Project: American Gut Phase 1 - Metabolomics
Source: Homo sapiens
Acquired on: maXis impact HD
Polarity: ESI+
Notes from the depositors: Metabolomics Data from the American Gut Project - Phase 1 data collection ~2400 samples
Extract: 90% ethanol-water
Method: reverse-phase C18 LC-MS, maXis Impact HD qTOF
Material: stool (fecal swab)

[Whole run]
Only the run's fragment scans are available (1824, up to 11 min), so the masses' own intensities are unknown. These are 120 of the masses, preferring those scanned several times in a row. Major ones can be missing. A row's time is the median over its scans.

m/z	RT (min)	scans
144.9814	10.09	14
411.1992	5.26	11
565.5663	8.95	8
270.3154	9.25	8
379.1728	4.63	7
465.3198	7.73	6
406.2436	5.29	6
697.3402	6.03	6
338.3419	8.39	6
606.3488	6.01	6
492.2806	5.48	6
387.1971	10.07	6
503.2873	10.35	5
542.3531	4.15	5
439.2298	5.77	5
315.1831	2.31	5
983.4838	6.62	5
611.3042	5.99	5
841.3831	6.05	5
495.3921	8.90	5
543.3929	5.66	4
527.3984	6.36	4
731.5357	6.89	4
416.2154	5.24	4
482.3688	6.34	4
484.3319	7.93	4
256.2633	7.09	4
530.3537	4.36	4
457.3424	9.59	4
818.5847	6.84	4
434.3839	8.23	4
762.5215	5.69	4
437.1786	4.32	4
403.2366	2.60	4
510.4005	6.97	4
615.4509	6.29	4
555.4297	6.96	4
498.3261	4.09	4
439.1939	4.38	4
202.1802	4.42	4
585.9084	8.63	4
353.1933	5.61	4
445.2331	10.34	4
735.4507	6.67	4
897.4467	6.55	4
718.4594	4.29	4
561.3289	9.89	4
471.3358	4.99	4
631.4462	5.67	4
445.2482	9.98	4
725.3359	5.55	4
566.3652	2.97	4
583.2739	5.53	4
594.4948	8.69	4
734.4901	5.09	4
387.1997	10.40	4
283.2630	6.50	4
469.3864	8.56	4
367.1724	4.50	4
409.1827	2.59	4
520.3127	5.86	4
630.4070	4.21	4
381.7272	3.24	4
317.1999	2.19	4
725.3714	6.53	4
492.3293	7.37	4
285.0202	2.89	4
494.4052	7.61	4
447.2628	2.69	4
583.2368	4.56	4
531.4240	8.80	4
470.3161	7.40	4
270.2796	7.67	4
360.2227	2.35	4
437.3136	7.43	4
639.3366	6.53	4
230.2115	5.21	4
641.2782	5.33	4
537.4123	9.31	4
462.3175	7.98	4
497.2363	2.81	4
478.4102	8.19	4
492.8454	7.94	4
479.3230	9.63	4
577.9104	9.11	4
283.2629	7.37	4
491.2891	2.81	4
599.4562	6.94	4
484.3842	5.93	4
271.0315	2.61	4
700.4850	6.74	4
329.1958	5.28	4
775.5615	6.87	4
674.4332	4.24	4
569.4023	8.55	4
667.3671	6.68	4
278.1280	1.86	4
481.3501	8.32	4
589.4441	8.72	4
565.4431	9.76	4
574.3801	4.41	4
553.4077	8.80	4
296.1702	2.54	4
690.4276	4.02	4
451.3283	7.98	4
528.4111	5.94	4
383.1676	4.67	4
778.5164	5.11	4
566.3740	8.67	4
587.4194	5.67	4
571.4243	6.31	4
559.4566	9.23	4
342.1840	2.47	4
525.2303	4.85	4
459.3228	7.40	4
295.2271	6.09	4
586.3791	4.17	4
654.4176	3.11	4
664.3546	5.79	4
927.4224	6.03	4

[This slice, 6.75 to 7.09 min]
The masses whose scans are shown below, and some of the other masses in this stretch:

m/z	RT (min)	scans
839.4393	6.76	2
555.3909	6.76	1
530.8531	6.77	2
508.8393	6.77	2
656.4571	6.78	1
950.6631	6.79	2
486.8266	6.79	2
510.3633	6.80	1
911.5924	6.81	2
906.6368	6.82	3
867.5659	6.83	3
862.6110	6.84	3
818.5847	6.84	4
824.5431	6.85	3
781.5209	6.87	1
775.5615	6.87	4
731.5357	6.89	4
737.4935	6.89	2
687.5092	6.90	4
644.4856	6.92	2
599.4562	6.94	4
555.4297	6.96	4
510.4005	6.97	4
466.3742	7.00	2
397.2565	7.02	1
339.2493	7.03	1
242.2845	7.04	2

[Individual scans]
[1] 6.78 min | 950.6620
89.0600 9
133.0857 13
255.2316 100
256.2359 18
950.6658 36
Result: Likely CCCCCCCCCCCCCC(=O)OCCOCCOCCOCCOCCOCCOCCOCCOCCOCCOCCOCCOCCOCCOCCOCCO or a close isomer (C46H92O18, [M+NH4]+). (p = 0.72).
Peaks:
  m/z 89.0600 C4H9O2+
  m/z 255.2316 C16H31O2+
  m/z 950.6658 precursor

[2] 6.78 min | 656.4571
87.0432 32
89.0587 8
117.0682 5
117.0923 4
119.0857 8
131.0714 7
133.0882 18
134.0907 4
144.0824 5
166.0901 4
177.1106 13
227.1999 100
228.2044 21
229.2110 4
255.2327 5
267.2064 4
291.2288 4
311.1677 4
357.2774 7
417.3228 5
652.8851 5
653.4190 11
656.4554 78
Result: Likely CCCCCCCCCCCC(=O)OCCOCCOCCOCCOCCOCCOCCOCCOCCOC(C)=O or a close isomer (C32H62O12, [M+NH4]+). (p = 0.75). Class: Fatty Acyls.
Peaks:
  m/z 87.0432 C4H7O2+
  m/z 89.0587 C4H9O2+
  m/z 119.0857 C9H11+
  m/z 227.1999 C14H27O2+
  m/z 255.2327 C16H31O2+
  m/z 311.1677 C13H27O8+
  m/z 357.2774 C24H37O2+
  m/z 417.3228 C23H45O6+
  m/z 656.4554 precursor

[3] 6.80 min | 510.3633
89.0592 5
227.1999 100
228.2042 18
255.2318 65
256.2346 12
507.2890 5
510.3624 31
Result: Ion formula probably C25H52NO9+. (p = 0.66).
Peaks:
  m/z 89.0592 C4H9O2+
  m/z 227.1999 C14H27O2+
  m/z 255.2318 C16H31O2+
  m/z 510.3624 precursor
Ranked candidates for C25H48O9 [M+NH4]+:
  CCCCCCCCCCCC(=O)OCCOCCOCCOCCOCCOCC(=O)OC 42%
  CCCCCCCCCCCC(=O)OCCOCCOCCOCCOCCOCCC(=O)O 12%
  none of these 46%

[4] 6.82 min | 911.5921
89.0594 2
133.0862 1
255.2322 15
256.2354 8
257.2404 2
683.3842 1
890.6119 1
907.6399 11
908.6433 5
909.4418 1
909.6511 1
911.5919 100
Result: Likely CCCCCCCCCCCCCC(=O)OCCOCCOCCOCCOCCOCCOCCOCCOCCOCCOCCOCCOCCOCCOCCO or a close isomer (C44H88O17, [M+Na]+).

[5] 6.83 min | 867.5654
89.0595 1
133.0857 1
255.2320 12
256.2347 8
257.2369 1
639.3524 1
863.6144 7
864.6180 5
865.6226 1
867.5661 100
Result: Ion formula probably C42H84NaO16+. Another ion of the same compound would help confirm this.

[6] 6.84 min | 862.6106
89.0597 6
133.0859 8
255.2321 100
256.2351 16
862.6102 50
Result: Likely CCCCCCCCCCCCCC(=O)OCCOCCOCCOCCOCCOCCOCCOCCOCCOCCOCCOCCOCCOCCO or a close isomer (C42H84O16, [M+NH4]+). (p = 0.78).
Peaks:
  m/z 89.0597 C4H9O2+
  m/z 255.2321 C16H31O2+
  m/z 862.6102 precursor

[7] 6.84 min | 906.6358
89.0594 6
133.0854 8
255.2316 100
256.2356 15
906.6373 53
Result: Elutes with scan 4, and together they fit one molecule, C44H88O17, as [M+Na]+ there and [M+NH4]+ here. Likely CCCCCCCCCCCCCC(=O)OCCOCCOCCOCCOCCOCCOCCOCCOCCOCCOCCOCCOCCOCCOCCO or a close isomer (C44H88O17, [M+NH4]+). (p = 0.78). Class: Fatty Acyls.
Peaks:
  m/z 89.0594 C4H9O2+
  m/z 255.2316 C16H31O2+
  m/z 906.6373 precursor

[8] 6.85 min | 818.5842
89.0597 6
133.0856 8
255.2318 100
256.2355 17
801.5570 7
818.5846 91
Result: Likely CCCCCCCCCCCCCC(=O)OCCOCCOCCOCCOCCOCCOCCOCCOCCOCCOCCOCCOCCO or a close isomer (C40H80O15, [M+NH4]+). (p = 0.78).
Peaks:
  m/z 89.0597 C4H9O2+
  m/z 255.2318 C16H31O2+
  m/z 801.5570 C40H81O15+ (NH3 lost)
  m/z 818.5846 precursor

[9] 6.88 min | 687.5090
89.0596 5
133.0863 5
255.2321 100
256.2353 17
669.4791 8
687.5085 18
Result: Ion formula probably C35H73O12+. The selected precursor is its M+2 isotope peak. (p = 0.72)

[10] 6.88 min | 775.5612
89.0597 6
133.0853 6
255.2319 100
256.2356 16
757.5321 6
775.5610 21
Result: Ion formula probably C39H81O14+. The selected precursor is its M+2 isotope peak. (p = 0.65)

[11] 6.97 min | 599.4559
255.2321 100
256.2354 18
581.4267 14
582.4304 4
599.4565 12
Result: Ion formula probably C31H65O10+. The selected precursor is its M+2 isotope peak. (p = 0.67)

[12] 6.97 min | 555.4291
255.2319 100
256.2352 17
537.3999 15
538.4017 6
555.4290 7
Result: Likely formula C29H60O9 ([M+H]+, ion C29H61O9+). The selected precursor is its M+2 isotope peak. (p = 0.73)

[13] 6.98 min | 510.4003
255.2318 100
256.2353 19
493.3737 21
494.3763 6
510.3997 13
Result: Tentatively CCCCCCCCCCCCCC(=O)OCCOCCOCCOCCOCCOCCO or a related isomer (C26H52O8, [M+NH4]+). (p = 0.60).
Peaks:
  m/z 255.2318 C16H31O2+
  m/z 493.3737 C26H53O8+ (NH3 lost)
  m/z 510.3997 precursor

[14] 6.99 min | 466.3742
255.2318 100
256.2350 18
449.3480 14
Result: Tentatively CCCCCCCCCCCCCC(=O)OCCOCCOCCOCCOCCO or a related isomer (C24H48O7, [M+NH4]+). (p = 0.67).
Peaks:
  m/z 255.2318 C16H31O2+
  m/z 449.3480 C24H49O7+ (NH3 lost)

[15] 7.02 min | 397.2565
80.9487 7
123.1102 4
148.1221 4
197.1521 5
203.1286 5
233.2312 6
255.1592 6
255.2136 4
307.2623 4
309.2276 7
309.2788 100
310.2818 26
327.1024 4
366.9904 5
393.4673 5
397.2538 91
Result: Ion formula probably C25H34NO3+. The selected precursor is its M+1 isotope peak.

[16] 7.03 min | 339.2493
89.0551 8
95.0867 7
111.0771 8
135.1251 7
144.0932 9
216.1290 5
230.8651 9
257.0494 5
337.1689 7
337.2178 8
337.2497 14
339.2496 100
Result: Ion formula probably C18H36NaO4+. A better scan would help confirm this.

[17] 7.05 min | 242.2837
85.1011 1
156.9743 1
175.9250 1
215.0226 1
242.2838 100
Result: Composition C16H36N+; not identified further.

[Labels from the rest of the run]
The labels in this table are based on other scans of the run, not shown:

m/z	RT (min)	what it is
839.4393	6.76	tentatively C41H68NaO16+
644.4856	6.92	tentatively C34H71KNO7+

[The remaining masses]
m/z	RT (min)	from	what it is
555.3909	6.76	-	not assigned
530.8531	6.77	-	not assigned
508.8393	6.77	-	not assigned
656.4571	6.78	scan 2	likely CCCCCCCCCCCC(=O)OCCOCCOCCOCCOCCOCCOCCOCCOCCOC(C)=O or an isomer, C32H62O12 [M+NH4]+, usually a lab contaminant
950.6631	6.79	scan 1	likely CCCCCCCCCCCCCC(=O)OCCOCCOCCOCCOCCOCCOCCOCCOCCOCCOCCOCCOCCOCCOCCOCCO or an isomer, C46H92O18 [M+NH4]+, usually a lab contaminant
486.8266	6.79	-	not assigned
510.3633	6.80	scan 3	tentatively C25H52NO9+
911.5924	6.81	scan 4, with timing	probably [M+Na]+ of the molecule that gives 906.6368 (C44H88O17), usually a lab contaminant
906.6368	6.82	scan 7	likely CCCCCCCCCCCCCC(=O)OCCOCCOCCOCCOCCOCCOCCOCCOCCOCCOCCOCCOCCOCCOCCO or an isomer, C44H88O17 [M+NH4]+, usually a lab contaminant
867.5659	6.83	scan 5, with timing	probably [M+Na]+ of the molecule that gives 862.6110 (C42H84O16), usually a lab contaminant
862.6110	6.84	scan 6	likely CCCCCCCCCCCCCC(=O)OCCOCCOCCOCCOCCOCCOCCOCCOCCOCCOCCOCCOCCOCCO or an isomer, C42H84O16 [M+NH4]+, usually a lab contaminant
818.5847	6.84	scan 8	likely CCCCCCCCCCCCCC(=O)OCCOCCOCCOCCOCCOCCOCCOCCOCCOCCOCCOCCOCCO or an isomer, C40H80O15 [M+NH4]+, usually a lab contaminant
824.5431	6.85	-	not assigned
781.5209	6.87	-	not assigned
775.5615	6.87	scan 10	perhaps an isotope peak of C39H81O14+
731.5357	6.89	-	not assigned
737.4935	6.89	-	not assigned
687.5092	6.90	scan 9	perhaps an isotope peak of C35H73O12+
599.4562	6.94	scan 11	perhaps an isotope peak of C31H65O10+
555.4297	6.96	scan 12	perhaps an isotope peak of C29H61O9+
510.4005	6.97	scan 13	tentatively CCCCCCCCCCCCCC(=O)OCCOCCOCCOCCOCCOCCO or an isomer, C26H52O8 [M+NH4]+, usually a lab contaminant
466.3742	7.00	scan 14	tentatively CCCCCCCCCCCCCC(=O)OCCOCCOCCOCCOCCO or an isomer, C24H48O7 [M+NH4]+, usually a lab contaminant
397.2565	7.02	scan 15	perhaps an isotope peak of C25H34NO3+
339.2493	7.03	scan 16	tentatively C18H36NaO4+
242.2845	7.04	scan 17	probably C16H36N+

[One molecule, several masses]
- At 6.82 min, 2 masses probably come from one molecule, likely CCCCCCCCCCCCCC(=O)OCCOCCOCCOCCOCCOCCOCCOCCOCCOCCOCCOCCOCCOCCOCCO or an isomer (C44H88O17), usually a lab contaminant: 906.6368 [M+NH4]+ and 911.5924 [M+Na]+.
- At 6.84 min, 2 masses probably come from one molecule, likely CCCCCCCCCCCCCC(=O)OCCOCCOCCOCCOCCOCCOCCOCCOCCOCCOCCOCCOCCOCCO or an isomer (C42H84O16), usually a lab contaminant: 862.6110 [M+NH4]+ and 867.5659 [M+Na]+.